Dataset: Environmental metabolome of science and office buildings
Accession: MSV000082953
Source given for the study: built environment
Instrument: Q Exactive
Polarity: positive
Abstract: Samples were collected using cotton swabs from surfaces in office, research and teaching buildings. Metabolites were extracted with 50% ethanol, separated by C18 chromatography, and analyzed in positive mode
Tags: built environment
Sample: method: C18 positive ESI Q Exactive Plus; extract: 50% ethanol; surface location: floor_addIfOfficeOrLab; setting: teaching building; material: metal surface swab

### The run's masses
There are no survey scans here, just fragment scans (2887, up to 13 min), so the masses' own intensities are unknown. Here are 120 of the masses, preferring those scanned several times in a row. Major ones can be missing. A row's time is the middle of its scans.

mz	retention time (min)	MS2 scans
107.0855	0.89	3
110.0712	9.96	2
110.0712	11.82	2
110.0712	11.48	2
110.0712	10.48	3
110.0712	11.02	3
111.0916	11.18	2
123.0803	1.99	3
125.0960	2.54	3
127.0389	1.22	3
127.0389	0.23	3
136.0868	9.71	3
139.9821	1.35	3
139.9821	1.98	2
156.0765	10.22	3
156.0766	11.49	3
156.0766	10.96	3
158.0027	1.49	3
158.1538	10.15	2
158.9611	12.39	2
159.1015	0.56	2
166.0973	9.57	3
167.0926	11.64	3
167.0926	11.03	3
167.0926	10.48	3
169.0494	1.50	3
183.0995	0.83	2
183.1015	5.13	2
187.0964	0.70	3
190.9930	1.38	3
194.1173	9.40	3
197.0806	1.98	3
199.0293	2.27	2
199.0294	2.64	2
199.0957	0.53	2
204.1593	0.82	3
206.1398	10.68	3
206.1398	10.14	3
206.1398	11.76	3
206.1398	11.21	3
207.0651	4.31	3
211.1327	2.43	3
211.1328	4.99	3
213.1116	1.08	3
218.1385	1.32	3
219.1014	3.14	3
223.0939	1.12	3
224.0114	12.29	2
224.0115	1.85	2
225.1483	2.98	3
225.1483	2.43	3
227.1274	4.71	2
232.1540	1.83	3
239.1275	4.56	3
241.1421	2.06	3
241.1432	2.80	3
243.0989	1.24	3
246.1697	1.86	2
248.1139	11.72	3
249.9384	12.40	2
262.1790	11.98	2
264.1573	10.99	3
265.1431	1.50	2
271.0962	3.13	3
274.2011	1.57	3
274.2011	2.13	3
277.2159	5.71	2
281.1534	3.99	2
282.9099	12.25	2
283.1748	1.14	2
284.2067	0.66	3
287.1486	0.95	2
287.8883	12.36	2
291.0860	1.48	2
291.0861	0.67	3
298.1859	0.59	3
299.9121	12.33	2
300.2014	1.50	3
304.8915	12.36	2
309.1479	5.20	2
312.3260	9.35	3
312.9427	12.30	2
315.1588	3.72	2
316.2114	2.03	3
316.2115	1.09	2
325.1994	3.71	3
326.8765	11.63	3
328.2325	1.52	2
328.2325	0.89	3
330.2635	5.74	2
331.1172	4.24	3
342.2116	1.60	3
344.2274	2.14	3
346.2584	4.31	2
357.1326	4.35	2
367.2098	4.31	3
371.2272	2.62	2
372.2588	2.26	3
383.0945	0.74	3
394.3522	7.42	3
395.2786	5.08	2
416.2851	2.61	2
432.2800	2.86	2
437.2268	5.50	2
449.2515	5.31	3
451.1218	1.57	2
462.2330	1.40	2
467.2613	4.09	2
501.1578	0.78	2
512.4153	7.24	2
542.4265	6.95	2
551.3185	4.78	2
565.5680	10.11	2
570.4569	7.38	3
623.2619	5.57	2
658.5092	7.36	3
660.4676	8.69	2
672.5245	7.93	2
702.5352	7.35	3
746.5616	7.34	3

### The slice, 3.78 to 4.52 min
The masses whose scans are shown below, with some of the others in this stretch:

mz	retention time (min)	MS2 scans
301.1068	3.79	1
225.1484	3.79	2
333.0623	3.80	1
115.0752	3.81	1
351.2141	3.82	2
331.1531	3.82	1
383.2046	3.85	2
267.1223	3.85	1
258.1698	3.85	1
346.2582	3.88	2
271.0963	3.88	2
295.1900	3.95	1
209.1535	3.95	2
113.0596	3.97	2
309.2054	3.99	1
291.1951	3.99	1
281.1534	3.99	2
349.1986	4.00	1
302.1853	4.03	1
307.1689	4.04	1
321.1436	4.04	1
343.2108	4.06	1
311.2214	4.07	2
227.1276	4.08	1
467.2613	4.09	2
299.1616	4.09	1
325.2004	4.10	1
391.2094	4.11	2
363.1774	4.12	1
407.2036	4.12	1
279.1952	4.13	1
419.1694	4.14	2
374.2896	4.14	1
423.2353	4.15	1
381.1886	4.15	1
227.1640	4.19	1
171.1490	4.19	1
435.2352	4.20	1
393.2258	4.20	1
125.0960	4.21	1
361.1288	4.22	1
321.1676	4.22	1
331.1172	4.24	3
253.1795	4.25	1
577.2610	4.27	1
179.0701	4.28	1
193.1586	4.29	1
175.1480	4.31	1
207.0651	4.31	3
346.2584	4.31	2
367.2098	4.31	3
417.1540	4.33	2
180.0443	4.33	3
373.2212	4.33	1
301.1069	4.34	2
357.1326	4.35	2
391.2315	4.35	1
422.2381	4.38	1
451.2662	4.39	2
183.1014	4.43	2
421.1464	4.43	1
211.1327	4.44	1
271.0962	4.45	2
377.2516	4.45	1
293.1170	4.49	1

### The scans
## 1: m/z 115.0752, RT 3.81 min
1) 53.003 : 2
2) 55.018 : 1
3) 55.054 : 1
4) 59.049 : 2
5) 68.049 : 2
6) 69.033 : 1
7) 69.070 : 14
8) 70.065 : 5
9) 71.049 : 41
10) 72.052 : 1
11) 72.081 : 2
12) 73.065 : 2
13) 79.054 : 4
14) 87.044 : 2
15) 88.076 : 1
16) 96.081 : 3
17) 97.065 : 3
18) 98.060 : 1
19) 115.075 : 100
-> Mass differences fit 2 H2O to 79.054, CH2O2 to 69.070. Small ions: 97.065 C6H9O+, 87.044 C4H7O2+, 71.049 C4H7O+, 70.065 C4H8N+, 69.070 C5H9+.

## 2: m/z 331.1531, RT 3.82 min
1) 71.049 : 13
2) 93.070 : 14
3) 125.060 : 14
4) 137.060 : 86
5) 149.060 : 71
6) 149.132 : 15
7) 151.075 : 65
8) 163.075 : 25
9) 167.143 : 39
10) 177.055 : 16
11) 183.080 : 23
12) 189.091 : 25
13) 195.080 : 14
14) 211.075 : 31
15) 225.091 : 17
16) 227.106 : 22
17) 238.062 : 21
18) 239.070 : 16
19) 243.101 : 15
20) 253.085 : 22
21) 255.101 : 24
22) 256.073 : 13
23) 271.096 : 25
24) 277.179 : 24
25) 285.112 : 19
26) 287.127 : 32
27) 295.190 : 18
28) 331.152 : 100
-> Likely formula C19H22O5 ([M+H]+, ion C19H23O5+).
Peak formulas, by exact mass: 71.049: C4H7O+ | 93.070: C7H9+ | 125.060: C7H9O2+ | 137.060: C8H9O2+ loss of C11H14O3 | 149.060: C9H9O2+ loss of C10H14O3 | 149.132: C11H17+ loss of C8H6O5 | 151.075: C9H11O2+ loss of C10H12O3 | 163.075: C10H11O2+ loss of C9H12O3 | 167.143: C11H19O+ loss of C8H4O4 | 177.055: C10H9O3+ loss of C9H14O2 | 183.080: C13H11O+ loss of C6H12O4 | 189.091: C12H13O2+ loss of C7H10O3 | 195.080: C14H11O+ loss of C5H12O4 | 211.075: C14H11O2+ loss of C5H12O3 | 225.091: C15H13O2+ loss of C4H10O3 | 227.106: C15H15O2+ loss of C4H8O3 | 243.101: C15H15O3+ loss of C4H8O2 | 253.085: C16H13O3+ | 255.101: C16H15O3+ loss of C3H8O2 | 256.073: C15H12O4+• | 271.096: C16H15O4+ loss of C3H8O | 285.112: C17H17O4+ loss of C2H6O | 287.127: C17H19O4+ loss of C2H4O | 331.152: precursor

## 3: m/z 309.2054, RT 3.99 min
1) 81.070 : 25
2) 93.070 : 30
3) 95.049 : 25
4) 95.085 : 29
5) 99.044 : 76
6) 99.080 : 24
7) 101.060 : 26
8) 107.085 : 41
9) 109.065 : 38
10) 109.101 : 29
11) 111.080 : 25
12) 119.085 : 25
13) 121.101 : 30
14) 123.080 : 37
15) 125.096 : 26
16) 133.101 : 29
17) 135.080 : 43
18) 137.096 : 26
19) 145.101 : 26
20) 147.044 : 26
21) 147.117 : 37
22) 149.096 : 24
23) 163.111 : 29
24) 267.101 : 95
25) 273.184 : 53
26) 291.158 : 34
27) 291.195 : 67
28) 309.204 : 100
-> Ion formula C18H29O4+; adduct and structure open.
Peak formulas, by exact mass: 81.070: C6H9+ | 93.070: C7H9+ | 95.049: C6H7O+ | 95.085: C7H11+ | 99.044: C5H7O2+ | 99.080: C6H11O+ | 101.060: C5H9O2+ | 107.085: C8H11+ | 109.065: C7H9O+ | 109.101: C8H13+ | 111.080: C7H11O+ loss of C11H18O3 | 119.085: C9H11+ loss of C9H18O4 | 121.101: C9H13+ loss of C9H16O4 | 123.080: C8H11O+ loss of C10H18O3 | 125.096: C8H13O+ loss of C10H16O3 | 133.101: C10H13+ loss of C8H16O4 | 135.080: C9H11O+ loss of C9H18O3 | 137.096: C9H13O+ loss of C9H16O3 | 145.101: C11H13+ loss of C7H16O4 | 147.044: C9H7O2+ | 147.117: C11H15+ loss of C7H14O4 | 149.096: C10H13O+ loss of C8H16O3 | 163.111: C11H15O+ loss of C7H14O3 | 273.184: C18H25O2+ loss of 2 H2O | 291.195: C18H27O3+ loss of H2O | 309.204: precursor

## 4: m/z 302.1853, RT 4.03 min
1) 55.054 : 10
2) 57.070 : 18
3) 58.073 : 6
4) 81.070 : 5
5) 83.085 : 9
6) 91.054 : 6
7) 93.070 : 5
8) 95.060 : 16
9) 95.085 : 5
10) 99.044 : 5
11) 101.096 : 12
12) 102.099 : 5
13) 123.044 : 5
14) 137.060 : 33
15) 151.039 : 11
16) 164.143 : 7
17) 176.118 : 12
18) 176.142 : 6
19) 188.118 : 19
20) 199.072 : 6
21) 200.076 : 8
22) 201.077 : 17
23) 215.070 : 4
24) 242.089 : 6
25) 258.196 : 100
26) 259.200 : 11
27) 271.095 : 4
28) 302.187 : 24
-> Mass differences fit CO2 to 258.196. Small ions: 164.143 C11H18N+, 101.096 C6H13O+, 95.085 C7H11+, 95.060 C5H7N2+, 91.054 C7H7+, 83.085 C6H11+, 81.070 C6H9+, 57.070 C4H9+, 55.054 C4H7+.

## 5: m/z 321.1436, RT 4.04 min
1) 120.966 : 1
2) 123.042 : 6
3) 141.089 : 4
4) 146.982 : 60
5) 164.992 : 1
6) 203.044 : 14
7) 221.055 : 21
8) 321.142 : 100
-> Likely Bis(2-butoxyethyl) hydrogen phosphate, CCCCOCCOP(=O)(O)OCCOCCCC (C12H27O6P, [M+Na]+).
Peak formulas, by exact mass: 141.089: C6H14NaO2+ loss of C6H13O4P | 146.982: C2H5NaO4P+ loss of C10H22O2 | 203.044: C6H13NaO4P+ loss of C6H14O2 | 221.055: C6H15NaO5P+ loss of C6H12O | 321.142: precursor
Chance of each structure for C12H27O6P [M+Na]+: Bis(2-butoxyethyl) hydrogen phosphate, CCCCOCCOP(=O)(O)OCCOCCCC, p=0.83 | something else, p=0.17

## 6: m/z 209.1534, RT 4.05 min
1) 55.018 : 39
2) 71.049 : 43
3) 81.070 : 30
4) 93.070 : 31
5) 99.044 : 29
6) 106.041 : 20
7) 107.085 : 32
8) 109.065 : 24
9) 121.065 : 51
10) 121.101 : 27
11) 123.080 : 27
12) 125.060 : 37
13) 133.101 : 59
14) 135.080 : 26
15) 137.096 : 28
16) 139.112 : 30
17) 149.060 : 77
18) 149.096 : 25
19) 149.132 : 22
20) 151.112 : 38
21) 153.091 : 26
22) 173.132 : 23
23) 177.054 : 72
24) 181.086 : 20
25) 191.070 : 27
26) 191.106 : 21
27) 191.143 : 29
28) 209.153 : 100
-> Likely formula C13H20O2 ([M+H]+, ion C13H21O2+).
Peak formulas, by exact mass: 55.018: C3H3O+ loss of C10H18O | 71.049: C4H7O+ loss of C9H14O | 81.070: C6H9+ loss of C7H12O2 | 93.070: C7H9+ loss of C6H12O2 | 99.044: C5H7O2+ loss of C8H14 | 106.041: C7H6O+• | 107.085: C8H11+ loss of C5H10O2 | 109.065: C7H9O+ loss of C6H12O | 121.065: C8H9O+ loss of C5H12O | 121.101: C9H13+ loss of C4H8O2 | 123.080: C8H11O+ loss of C5H10O | 125.060: C7H9O2+ loss of C6H12 | 133.101: C10H13+ loss of C3H8O2 | 135.080: C9H11O+ loss of C4H10O | 137.096: C9H13O+ loss of C4H8O | 139.112: C9H15O+ loss of C4H6O | 149.096: C10H13O+ loss of C3H8O | 149.132: C11H17+ loss of C2H4O2 | 151.112: C10H15O+ loss of C3H6O | 153.091: C9H13O2+ loss of C4H8 | 173.132: C13H17+ loss of 2 H2O | 191.143: C13H19O+ loss of H2O | 209.153: precursor

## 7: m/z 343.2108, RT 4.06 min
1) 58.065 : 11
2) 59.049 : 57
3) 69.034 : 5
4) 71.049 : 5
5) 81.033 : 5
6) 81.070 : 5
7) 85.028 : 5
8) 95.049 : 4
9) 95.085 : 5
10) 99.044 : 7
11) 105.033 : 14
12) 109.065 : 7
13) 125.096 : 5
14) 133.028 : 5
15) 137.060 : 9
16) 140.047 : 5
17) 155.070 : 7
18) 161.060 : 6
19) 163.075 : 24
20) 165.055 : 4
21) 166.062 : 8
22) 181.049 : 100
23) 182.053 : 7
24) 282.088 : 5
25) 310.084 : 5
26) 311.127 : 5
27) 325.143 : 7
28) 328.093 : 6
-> Likely metal adduct ion.

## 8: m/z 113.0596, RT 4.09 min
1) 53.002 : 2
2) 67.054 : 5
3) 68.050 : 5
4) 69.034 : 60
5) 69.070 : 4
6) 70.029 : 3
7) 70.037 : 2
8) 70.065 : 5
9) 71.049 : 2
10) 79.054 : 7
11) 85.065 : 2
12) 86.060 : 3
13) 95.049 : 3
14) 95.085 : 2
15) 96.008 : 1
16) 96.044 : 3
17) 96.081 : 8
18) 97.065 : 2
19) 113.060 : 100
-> [M+H-H2O]+ of C6H10O3; best candidate, uncertain: (Hydroxyethyl)methacrylate, C=C(C)C(=O)OCCO.
Peak formulas, by exact mass: 67.054: C5H7+ loss of CH2O2 | 69.034: C4H5O+ loss of C2H4O | 69.070: C5H9+ loss of CO2 | 95.049: C6H7O+ loss of H2O | 113.060: precursor
Chance of each structure for C6H10O3 [M+H-H2O]+: (Hydroxyethyl)methacrylate, C=C(C)C(=O)OCCO, p=0.67 | something else, p=0.33

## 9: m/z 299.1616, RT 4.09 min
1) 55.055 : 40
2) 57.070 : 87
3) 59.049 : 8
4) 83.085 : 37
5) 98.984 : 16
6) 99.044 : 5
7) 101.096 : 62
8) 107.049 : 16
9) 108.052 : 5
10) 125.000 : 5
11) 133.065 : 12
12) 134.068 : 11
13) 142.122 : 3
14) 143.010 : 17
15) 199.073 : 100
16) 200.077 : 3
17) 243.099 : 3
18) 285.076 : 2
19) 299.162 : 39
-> Appears at about the same time as scan 5, and together they fit one molecule, C12H27O6P, as [M+Na]+ there and [M+H]+ here. Putatively Bis(2-butoxyethyl) hydrogen phosphate (C12H27O6P, [M+H]+): O(CCCC)CCOP(=O)(O)OCCOCCCC.
Peak formulas, by exact mass: 55.055: C4H7+ | 57.070: C4H9+ | 59.049: C3H7O+ | 83.085: C6H11+ | 98.984: H4O4P+ | 101.096: C6H13O+ loss of C6H15O5P | 143.010: C2H8O5P+ loss of C10H20O | 199.073: C6H16O5P+ loss of C6H12O | 299.162: precursor

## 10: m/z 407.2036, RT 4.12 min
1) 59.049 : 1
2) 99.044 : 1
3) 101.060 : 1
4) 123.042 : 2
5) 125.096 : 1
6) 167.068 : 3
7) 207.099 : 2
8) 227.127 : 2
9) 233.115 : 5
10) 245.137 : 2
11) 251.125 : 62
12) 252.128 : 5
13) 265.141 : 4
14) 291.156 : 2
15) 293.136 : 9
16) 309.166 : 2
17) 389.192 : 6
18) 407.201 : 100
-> Tentative composition C20H32NaO7+. This scan alone may not settle the call.
Peak formulas, by exact mass: 167.068: C7H12NaO3+ | 233.115: C12H18NaO3+ loss of C8H14O4 | 251.125: C12H20NaO4+ loss of C8H12O3 | 265.141: C13H22NaO4+ loss of C7H10O3 | 293.136: C14H22NaO5+ loss of C6H10O2 | 389.192: C20H30NaO6+ loss of H2O | 407.201: precursor

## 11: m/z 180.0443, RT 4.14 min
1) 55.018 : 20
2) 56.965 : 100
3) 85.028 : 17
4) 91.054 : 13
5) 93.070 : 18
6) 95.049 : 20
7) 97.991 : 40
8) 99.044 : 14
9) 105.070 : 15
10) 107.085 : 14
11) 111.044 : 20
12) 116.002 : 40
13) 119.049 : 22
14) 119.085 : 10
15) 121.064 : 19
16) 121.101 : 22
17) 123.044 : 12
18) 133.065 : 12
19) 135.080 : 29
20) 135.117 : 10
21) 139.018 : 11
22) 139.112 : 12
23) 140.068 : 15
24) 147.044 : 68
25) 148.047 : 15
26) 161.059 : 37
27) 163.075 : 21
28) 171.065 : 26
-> Small ions: 105.070 C8H9+, 85.028 C4H5O2+, 55.018 C3H3O+.

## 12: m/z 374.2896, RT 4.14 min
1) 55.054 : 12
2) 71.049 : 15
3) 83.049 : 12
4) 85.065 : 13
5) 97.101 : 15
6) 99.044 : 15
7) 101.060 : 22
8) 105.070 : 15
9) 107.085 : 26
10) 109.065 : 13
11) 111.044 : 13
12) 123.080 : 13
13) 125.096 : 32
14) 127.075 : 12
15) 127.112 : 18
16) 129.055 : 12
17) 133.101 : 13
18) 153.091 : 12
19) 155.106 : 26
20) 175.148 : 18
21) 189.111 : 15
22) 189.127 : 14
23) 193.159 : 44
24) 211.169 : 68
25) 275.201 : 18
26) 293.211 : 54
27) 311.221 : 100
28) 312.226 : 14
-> Tentative composition C20H40NO5+. This scan alone may not settle the call.
Peak formulas, by exact mass: 55.054: C4H7+ | 71.049: C4H7O+ | 83.049: C5H7O+ | 85.065: C5H9O+ | 97.101: C7H13+ | 99.044: C5H7O2+ | 101.060: C5H9O2+ | 105.070: C8H9+ | 107.085: C8H11+ | 109.065: C7H9O+ | 111.044: C6H7O2+ | 123.080: C8H11O+ | 125.096: C8H13O+ | 127.075: C7H11O2+ | 127.112: C8H15O+ | 129.055: C6H9O3+ | 133.101: C10H13+ | 153.091: C9H13O2+ | 155.106: C9H15O2+ | 175.148: C13H19+ | 189.111: C9H17O4+ loss of C11H23NO | 189.127: C13H17O+ | 193.159: C13H21O+ | 211.169: C13H23O2+ loss of C7H17NO3 | 275.201: C18H27O2+ | 293.211: C18H29O3+ | 311.221: C18H31O4+

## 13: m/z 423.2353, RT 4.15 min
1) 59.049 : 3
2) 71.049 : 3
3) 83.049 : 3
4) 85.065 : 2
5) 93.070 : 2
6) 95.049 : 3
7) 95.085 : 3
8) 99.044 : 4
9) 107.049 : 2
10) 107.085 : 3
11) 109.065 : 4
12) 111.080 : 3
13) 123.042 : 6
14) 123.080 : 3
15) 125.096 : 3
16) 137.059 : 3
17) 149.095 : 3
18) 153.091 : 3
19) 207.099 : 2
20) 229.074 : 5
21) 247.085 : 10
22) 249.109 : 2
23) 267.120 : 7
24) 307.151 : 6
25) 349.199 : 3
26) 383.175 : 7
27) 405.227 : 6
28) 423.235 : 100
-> Tentative composition C21H36NaO7+. This scan alone may not settle the call.
Peak formulas, by exact mass: 59.049: C3H7O+ | 71.049: C4H7O+ | 83.049: C5H7O+ | 85.065: C5H9O+ | 93.070: C7H9+ | 95.049: C6H7O+ | 95.085: C7H11+ | 99.044: C5H7O2+ | 107.049: C7H7O+ | 107.085: C8H11+ | 109.065: C7H9O+ | 111.080: C7H11O+ | 123.042: C5H8NaO2+ | 123.080: C8H11O+ | 125.096: C8H13O+ | 137.059: C8H9O2+ | 149.095: C10H13O+ | 153.091: C9H13O2+ | 207.099: C10H16NaO3+ | 249.109: C12H18NaO4+ loss of C9H18O3 | 267.120: C12H20NaO5+ loss of C9H16O2 | 307.151: C15H24NaO5+ loss of C6H12O2 | 349.199: C18H30NaO5+ loss of C3H6O2 | 423.235: precursor

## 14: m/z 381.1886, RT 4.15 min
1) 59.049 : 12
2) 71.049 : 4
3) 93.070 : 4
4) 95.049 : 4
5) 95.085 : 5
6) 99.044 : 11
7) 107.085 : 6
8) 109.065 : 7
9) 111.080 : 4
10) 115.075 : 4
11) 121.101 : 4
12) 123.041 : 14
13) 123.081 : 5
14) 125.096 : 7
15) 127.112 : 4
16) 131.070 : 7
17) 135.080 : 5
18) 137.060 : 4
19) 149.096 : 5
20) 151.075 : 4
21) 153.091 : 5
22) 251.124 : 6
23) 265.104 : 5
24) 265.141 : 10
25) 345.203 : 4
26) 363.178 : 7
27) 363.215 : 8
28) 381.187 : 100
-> Tentative composition C18H30NaO7+. Another ion of the same compound would help confirm this.
Peak formulas, by exact mass: 59.049: C3H7O+ | 71.049: C4H7O+ | 93.070: C7H9+ | 95.049: C6H7O+ | 95.085: C7H11+ | 99.044: C5H7O2+ | 107.085: C8H11+ | 109.065: C7H9O+ | 111.080: C7H11O+ | 115.075: C6H11O2+ | 121.101: C9H13+ | 123.041: C5H8NaO2+ | 123.081: C8H11O+ | 125.096: C8H13O+ | 127.112: C8H15O+ | 131.070: C6H11O3+ | 135.080: C9H11O+ | 137.060: C8H9O2+ | 149.096: C10H13O+ | 151.075: C9H11O2+ | 153.091: C9H13O2+ | 251.124: C12H20NaO4+ loss of C6H10O3 | 265.104: C12H18NaO5+ loss of C6H12O2 | 265.141: C13H22NaO4+ loss of C5H8O3 | 363.178: C18H28NaO6+ loss of H2O | 381.187: precursor

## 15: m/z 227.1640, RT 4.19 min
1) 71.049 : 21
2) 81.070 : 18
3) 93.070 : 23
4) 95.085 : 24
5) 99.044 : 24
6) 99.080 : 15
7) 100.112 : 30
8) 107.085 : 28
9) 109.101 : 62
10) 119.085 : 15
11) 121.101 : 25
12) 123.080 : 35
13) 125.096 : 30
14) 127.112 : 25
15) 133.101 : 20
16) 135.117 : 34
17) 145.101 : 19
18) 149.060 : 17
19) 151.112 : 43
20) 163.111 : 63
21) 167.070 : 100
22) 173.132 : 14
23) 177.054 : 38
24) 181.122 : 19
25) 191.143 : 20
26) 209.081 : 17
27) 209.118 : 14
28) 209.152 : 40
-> Likely formula C13H22O3 ([M+H]+, ion C13H23O3+).
Peak formulas, by exact mass: 71.049: C4H7O+ loss of C9H16O2 | 81.070: C6H9+ loss of C7H14O3 | 93.070: C7H9+ loss of C6H14O3 | 95.085: C7H11+ loss of C6H12O3 | 99.044: C5H7O2+ loss of C8H16O | 99.080: C6H11O+ loss of C7H12O2 | 107.085: C8H11+ loss of C5H12O3 | 109.101: C8H13+ loss of C5H10O3 | 119.085: C9H11+ | 121.101: C9H13+ loss of C4H10O3 | 123.080: C8H11O+ loss of C5H12O2 | 125.096: C8H13O+ loss of C5H10O2 | 127.112: C8H15O+ loss of C5H8O2 | 133.101: C10H13+ | 135.117: C10H15+ loss of C3H8O3 | 145.101: C11H13+ | 151.112: C10H15O+ loss of C3H8O2 | 163.111: C11H15O+ | 173.132: C13H17+ loss of 3 H2O | 181.122: C11H17O2+ loss of C2H6O | 191.143: C13H19O+ loss of 2 H2O

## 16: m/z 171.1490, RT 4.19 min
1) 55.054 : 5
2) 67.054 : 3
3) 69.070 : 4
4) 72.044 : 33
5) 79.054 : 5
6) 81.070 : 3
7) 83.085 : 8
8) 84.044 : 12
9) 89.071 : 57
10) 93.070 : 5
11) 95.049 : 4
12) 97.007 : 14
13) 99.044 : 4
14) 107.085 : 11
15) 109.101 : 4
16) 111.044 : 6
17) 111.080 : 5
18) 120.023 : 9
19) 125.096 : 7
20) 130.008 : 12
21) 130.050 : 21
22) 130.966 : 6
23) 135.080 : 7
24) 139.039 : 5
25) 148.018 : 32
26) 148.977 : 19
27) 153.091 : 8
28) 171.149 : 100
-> Likely formula C9H18N2O ([M+H]+, ion C9H19N2O+). This scan alone may not settle the call.
Peak formulas, by exact mass: 55.054: C4H7+ loss of C5H12N2O | 67.054: C5H7+ loss of C4H12N2O | 69.070: C5H9+ loss of C4H10N2O | 72.044: C3H6NO+ loss of C6H13N | 79.054: C6H7+ | 81.070: C6H9+ loss of C3H10N2O | 83.085: C6H11+ loss of C3H8N2O | 84.044: C4H6NO+ loss of C5H13N | 89.071: C3H9N2O+ loss of C6H10 | 93.070: C7H9+ | 107.085: C8H11+ | 109.101: C8H13+ loss of CH6N2O | 111.080: C7H11O+ loss of C2H8N2 | 125.096: C8H13O+ loss of CH6N2 | 171.149: precursor

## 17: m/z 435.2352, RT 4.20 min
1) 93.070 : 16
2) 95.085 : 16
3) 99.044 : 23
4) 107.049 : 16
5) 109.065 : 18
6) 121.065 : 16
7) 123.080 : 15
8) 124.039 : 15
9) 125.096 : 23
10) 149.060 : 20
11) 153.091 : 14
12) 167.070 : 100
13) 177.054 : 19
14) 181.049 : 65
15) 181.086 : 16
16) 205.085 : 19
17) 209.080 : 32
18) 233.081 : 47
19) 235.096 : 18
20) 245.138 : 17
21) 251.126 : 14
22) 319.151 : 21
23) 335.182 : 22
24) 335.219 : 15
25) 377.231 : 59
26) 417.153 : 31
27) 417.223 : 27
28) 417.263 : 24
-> Tentative composition C22H36NaO7+.
Peak formulas, by exact mass: 93.070: C7H9+ | 95.085: C7H11+ | 99.044: C5H7O2+ | 107.049: C7H7O+ | 109.065: C7H9O+ | 121.065: C8H9O+ | 123.080: C8H11O+ | 125.096: C8H13O+ | 149.060: C9H9O2+ | 153.091: C9H13O2+ | 167.070: C9H11O3+ | 177.054: C10H9O3+ | 181.049: C9H9O4+ | 181.086: C10H13O3+ | 205.085: C12H13O3+ | 209.080: C11H13O4+ | 233.081: C13H13O4+ | 235.096: C13H15O4+ | 245.138: C12H21O5+ loss of C10H15NaO2 | 251.126: C12H20NaO4+ loss of C10H16O3 | 319.151: C16H24NaO5+ loss of C6H12O2 | 335.182: C17H28NaO5+ loss of C5H8O2 | 335.219: C18H32NaO4+ loss of C4H4O3

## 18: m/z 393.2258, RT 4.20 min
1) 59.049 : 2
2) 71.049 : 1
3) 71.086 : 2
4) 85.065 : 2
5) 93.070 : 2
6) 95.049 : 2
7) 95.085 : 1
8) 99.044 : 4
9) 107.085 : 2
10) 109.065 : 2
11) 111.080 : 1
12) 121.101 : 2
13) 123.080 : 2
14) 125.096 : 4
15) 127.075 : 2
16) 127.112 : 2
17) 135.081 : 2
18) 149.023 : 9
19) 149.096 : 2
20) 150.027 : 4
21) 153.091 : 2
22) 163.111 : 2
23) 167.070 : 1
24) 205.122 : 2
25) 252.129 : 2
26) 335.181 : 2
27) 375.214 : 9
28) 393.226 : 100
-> Tentative composition C22H33O6+.
Peak formulas, by exact mass: 59.049: C3H7O+ | 71.049: C4H7O+ | 71.086: C5H11+ | 85.065: C5H9O+ | 93.070: C7H9+ | 95.049: C6H7O+ | 95.085: C7H11+ | 99.044: C5H7O2+ | 107.085: C8H11+ | 109.065: C7H9O+ | 111.080: C7H11O+ | 121.101: C9H13+ | 123.080: C8H11O+ | 125.096: C8H13O+ | 127.075: C7H11O2+ | 127.112: C8H15O+ | 135.081: C9H11O+ | 149.023: C8H5O3+ | 149.096: C10H13O+ | 153.091: C9H13O2+ | 163.111: C11H15O+ | 167.070: C9H11O3+ | 205.122: C13H17O2+ loss of C9H16O4 | 393.226: precursor

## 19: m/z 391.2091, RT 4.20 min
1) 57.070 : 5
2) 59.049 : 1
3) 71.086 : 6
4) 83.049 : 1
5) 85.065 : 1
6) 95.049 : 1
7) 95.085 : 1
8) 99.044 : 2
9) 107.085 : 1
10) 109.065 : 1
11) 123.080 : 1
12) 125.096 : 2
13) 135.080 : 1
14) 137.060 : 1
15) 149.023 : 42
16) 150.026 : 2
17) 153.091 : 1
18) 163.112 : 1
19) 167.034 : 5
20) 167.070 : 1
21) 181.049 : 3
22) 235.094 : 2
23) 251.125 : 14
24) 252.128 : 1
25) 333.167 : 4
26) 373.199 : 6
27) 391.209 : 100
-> Likely formula C20H32O6 ([M+Na]+, ion C20H32NaO6+).
Peak formulas, by exact mass: 57.070: C4H9+ | 71.086: C5H11+ | 99.044: C5H7O2+ | 149.023: C8H5O3+ | 167.034: C8H7O4+ | 181.049: C9H9O4+ | 235.094: C11H16NaO4+ loss of C9H16O2 | 251.125: C12H20NaO4+ loss of C8H12O2 | 333.167: C17H26NaO5+ loss of C3H6O | 373.199: C20H30NaO5+ loss of H2O | 391.209: precursor

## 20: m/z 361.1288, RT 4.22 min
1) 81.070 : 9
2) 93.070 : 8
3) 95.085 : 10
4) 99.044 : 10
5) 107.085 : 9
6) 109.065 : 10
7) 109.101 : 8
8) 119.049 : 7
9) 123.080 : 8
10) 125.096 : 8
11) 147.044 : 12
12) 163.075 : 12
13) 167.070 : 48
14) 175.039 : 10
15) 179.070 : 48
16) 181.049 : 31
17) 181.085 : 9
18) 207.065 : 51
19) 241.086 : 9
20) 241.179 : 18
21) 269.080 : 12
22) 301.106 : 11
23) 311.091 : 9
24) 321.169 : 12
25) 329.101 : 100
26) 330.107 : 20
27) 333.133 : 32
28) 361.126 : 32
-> Likely formula C19H20O7 ([M+H]+, ion C19H21O7+).
Peak formulas, by exact mass: 81.070: C6H9+ | 93.070: C7H9+ | 95.085: C7H11+ | 99.044: C5H7O2+ | 107.085: C8H11+ | 109.065: C7H9O+ | 109.101: C8H13+ | 119.049: C8H7O+ | 123.080: C8H11O+ | 125.096: C8H13O+ | 147.044: C9H7O2+ | 163.075: C10H11O2+ loss of C9H10O5 | 167.070: C9H11O3+ loss of C10H10O4 | 175.039: C10H7O3+ loss of C9H14O4 | 179.070: C10H11O3+ loss of C9H10O4 | 181.049: C9H9O4+ loss of C10H12O3 | 181.085: C10H13O3+ loss of C9H8O4 | 207.065: C11H11O4+ loss of C8H10O3 | 241.086: C15H13O3+ loss of C4H8O4 | 269.080: C16H13O4+ loss of C3H8O3 | 301.106: C17H17O5+ loss of C2H4O2 | 311.091: C18H15O5+ | 329.101: C18H17O6+ loss of CH4O | 333.133: C18H21O6+ loss of CO | 361.126: precursor

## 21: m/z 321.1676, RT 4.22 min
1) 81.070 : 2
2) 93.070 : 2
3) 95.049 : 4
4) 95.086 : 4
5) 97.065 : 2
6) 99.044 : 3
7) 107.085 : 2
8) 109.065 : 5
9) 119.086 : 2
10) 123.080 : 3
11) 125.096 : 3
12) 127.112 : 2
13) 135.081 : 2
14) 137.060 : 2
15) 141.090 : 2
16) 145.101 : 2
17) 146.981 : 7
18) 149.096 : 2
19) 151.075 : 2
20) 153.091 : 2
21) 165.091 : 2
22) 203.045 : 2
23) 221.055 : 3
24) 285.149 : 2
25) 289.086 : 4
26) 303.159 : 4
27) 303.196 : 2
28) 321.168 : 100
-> Tentative composition C16H26NaO5+. Another ion of the same compound would help confirm this.
Peak formulas, by exact mass: 81.070: C6H9+ | 93.070: C7H9+ | 95.049: C6H7O+ | 95.086: C7H11+ | 97.065: C6H9O+ | 99.044: C5H7O2+ | 107.085: C8H11+ | 109.065: C7H9O+ | 119.086: C9H11+ | 123.080: C8H11O+ loss of C8H15NaO4 | 125.096: C8H13O+ loss of C8H13NaO4 | 127.112: C8H15O+ loss of C8H11NaO4 | 135.081: C9H11O+ loss of C7H15NaO4 | 137.060: C8H9O2+ loss of C8H17NaO3 | 141.090: C8H13O2+ loss of C8H13NaO3 | 145.101: C11H13+ | 149.096: C10H13O+ loss of C6H13NaO4 | 151.075: C9H11O2+ loss of C7H15NaO3 | 153.091: C9H13O2+ loss of C7H13NaO3 | 165.091: C10H13O2+ loss of C6H13NaO3 | 321.168: precursor

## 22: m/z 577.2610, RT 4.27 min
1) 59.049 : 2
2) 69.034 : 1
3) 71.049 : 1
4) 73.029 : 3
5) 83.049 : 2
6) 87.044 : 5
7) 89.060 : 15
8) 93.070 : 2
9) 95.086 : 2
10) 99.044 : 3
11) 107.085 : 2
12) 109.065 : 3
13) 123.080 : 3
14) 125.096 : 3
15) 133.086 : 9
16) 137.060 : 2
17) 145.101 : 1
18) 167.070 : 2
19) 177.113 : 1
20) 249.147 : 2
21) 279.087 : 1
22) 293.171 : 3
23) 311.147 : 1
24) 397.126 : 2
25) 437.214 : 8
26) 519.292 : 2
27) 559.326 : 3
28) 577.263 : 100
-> Small ions: 167.070 C9H11O3+, 145.101 C11H13+, 133.086 C6H13O3+, 125.096 C8H13O+, 123.080 C8H11O+, 109.065 C7H9O+, 107.085 C8H11+, 99.044 C5H7O2+, 95.086 C7H11+, 93.070 C7H9+, 89.060 C4H9O2+, 87.044 C4H7O2+, 83.049 C5H7O+, 73.029 C3H5O2+, 71.049 C4H7O+, 69.034 C4H5O+, 59.049 C3H7O+. Possible markers: 133.086 (polyethylene glycol unit), 89.060 (polyethylene glycol unit). Ranked ion formulas (unconfirmed): C28H42NaO11+ 0.26.

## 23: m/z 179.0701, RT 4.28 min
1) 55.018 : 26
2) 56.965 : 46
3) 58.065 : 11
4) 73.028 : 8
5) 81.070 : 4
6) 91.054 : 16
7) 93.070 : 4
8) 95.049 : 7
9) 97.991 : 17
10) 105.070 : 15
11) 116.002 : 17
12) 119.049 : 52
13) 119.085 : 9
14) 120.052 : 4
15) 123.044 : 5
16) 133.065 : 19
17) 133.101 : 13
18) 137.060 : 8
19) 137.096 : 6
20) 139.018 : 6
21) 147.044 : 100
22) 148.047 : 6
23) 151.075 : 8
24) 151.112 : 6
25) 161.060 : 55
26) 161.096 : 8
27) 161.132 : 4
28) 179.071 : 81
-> [M+H]+ of C10H10O3; probably Coniferyl aldehyde, COc1cc(C=CC=O)ccc1O or a near isomer. Likely class: Phenols.
Peak formulas, by exact mass: 55.018: C3H3O+ loss of C7H8O2 | 73.028: C3H5O2+ loss of C7H6O | 81.070: C6H9+ loss of C4H2O3 | 91.054: C7H7+ loss of C3H4O3 | 93.070: C7H9+ loss of C3H2O3 | 95.049: C6H7O+ loss of C4H4O2 | 105.070: C8H9+ loss of C2H2O3 | 119.049: C8H7O+ loss of C2H4O2 | 123.044: C7H7O2+ loss of C3H4O | 133.065: C9H9O+ loss of CH2O2 | 137.060: C8H9O2+ loss of C2H2O | 147.044: C9H7O2+ loss of CH4O | 151.075: C9H11O2+ loss of CO | 161.060: C10H9O2+ loss of H2O | 179.071: precursor
Chance of each structure for C10H10O3 [M+H]+: Coniferyl aldehyde, COc1cc(C=CC=O)ccc1O, p=0.19 | 3-(3-hydroxy-4-methoxyphenyl)prop-2-enal, COc1ccc(C=CC=O)cc1O, p=0.07 | 3-(2-hydroxy-3-methoxyphenyl)prop-2-enal, COc1cccc(C=CC=O)c1O, p=0.04 | something else, p=0.70

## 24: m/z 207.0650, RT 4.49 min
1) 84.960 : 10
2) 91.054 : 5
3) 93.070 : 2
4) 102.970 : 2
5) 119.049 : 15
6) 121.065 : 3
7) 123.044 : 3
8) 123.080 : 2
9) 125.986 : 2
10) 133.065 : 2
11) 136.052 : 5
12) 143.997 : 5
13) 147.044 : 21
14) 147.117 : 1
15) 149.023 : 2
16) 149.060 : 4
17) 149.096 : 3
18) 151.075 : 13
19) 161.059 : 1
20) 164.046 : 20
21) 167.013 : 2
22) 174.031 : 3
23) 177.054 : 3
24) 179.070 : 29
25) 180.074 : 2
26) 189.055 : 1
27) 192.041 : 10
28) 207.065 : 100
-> Likely formula C11H10O4 ([M+H]+, ion C11H11O4+).
Peak formulas, by exact mass: 91.054: C7H7+ loss of C4H4O4 | 93.070: C7H9+ loss of C4H2O4 | 119.049: C8H7O+ loss of C3H4O3 | 121.065: C8H9O+ loss of C3H2O3 | 123.044: C7H7O2+ loss of C4H4O2 | 123.080: C8H11O+ loss of C3O3 | 133.065: C9H9O+ loss of C2H2O3 | 136.052: C8H8O2+• | 147.044: C9H7O2+ loss of C2H4O2 | 149.023: C8H5O3+ loss of C3H6O | 149.060: C9H9O2+ loss of C2H2O2 | 151.075: C9H11O2+ loss of C2O2 | 161.059: C10H9O2+ loss of CH2O2 | 164.046: C9H8O3+• | 177.054: C10H9O3+ loss of CH2O | 179.070: C10H11O3+ loss of CO | 189.055: C11H9O3+ loss of H2O | 192.041: C10H8O4+• | 207.065: precursor

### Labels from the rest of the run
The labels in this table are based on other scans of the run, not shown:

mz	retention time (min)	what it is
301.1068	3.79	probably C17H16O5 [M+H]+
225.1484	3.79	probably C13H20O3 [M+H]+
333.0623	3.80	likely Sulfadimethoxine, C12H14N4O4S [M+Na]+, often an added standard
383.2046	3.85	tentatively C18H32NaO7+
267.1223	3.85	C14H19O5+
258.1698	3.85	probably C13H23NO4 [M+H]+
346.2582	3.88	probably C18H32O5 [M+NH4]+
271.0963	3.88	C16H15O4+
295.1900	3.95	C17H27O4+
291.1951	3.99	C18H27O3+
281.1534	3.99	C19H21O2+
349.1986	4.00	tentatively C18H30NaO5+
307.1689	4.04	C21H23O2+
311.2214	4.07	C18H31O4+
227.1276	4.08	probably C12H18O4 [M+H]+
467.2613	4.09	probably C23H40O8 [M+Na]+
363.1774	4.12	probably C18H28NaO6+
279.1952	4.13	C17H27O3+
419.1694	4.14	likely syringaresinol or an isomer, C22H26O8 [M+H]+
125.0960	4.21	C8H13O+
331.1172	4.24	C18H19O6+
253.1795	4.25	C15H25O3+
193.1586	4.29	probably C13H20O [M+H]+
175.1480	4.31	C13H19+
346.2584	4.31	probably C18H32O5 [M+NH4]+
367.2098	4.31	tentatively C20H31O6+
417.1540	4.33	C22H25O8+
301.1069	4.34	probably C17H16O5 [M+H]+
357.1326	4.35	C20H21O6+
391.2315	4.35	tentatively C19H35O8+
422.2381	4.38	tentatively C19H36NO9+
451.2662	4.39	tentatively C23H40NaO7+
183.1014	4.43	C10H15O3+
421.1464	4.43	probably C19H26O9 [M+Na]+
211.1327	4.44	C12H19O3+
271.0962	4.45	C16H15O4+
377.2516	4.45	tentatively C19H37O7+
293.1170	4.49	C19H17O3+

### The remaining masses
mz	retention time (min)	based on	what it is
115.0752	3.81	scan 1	no label
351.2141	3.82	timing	probably [M+Na]+ of the molecule that gives 346.2582 (C18H32O5)
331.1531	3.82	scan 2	probably C19H22O5 [M+H]+
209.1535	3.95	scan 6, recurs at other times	probably C13H20O2 [M+H]+ (perhaps background, or a peak's tail)
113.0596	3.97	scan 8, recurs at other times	tentatively (Hydroxyethyl)methacrylate, C6H10O3 [M+H-H2O]+, usually a lab contaminant (perhaps background, or a peak's tail)
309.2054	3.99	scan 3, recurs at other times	C18H29O4+ (perhaps background, or a peak's tail)
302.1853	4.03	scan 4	no label
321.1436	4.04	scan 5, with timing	probably [M+Na]+ of the molecule that gives 299.1616 (putatively Bis(2-butoxyethyl) hydrogen phosphate), usually a lab contaminant
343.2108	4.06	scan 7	probably a metal adduct ion
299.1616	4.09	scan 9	putatively Bis(2-butoxyethyl) hydrogen phosphate, C12H27O6P [M+H]+, usually a lab contaminant
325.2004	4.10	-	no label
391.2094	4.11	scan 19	probably C20H32O6 [M+Na]+
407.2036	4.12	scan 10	tentatively C20H32NaO7+
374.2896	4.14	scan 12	tentatively C20H40NO5+
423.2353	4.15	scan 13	tentatively C21H36NaO7+
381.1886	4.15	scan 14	tentatively C18H30NaO7+
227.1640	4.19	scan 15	probably C13H22O3 [M+H]+
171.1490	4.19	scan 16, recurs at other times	probably C9H18N2O [M+H]+ (perhaps background, or a peak's tail)
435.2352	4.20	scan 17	tentatively C22H36NaO7+
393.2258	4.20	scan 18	tentatively C22H33O6+
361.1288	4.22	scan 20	probably C19H20O7 [M+H]+
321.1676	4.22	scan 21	tentatively C16H26NaO5+
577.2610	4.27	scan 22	no label
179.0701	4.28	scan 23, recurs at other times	likely Coniferyl aldehyde or an isomer, C10H10O3 [M+H]+ (perhaps background, or a peak's tail)
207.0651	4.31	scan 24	probably C11H10O4 [M+H]+
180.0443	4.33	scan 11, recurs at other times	no label (perhaps background, or a peak's tail)
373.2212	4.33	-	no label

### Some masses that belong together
- At 3.88 min, 2 masses probably come from one molecule, C18H32O5: 346.2582 [M+NH4]+ and 351.2141 [M+Na]+.
- At 4.09 min, 2 masses probably come from one molecule, putatively Bis(2-butoxyethyl) hydrogen phosphate (C12H27O6P), usually a lab contaminant: 299.1616 [M+H]+ and 321.1436 [M+Na]+.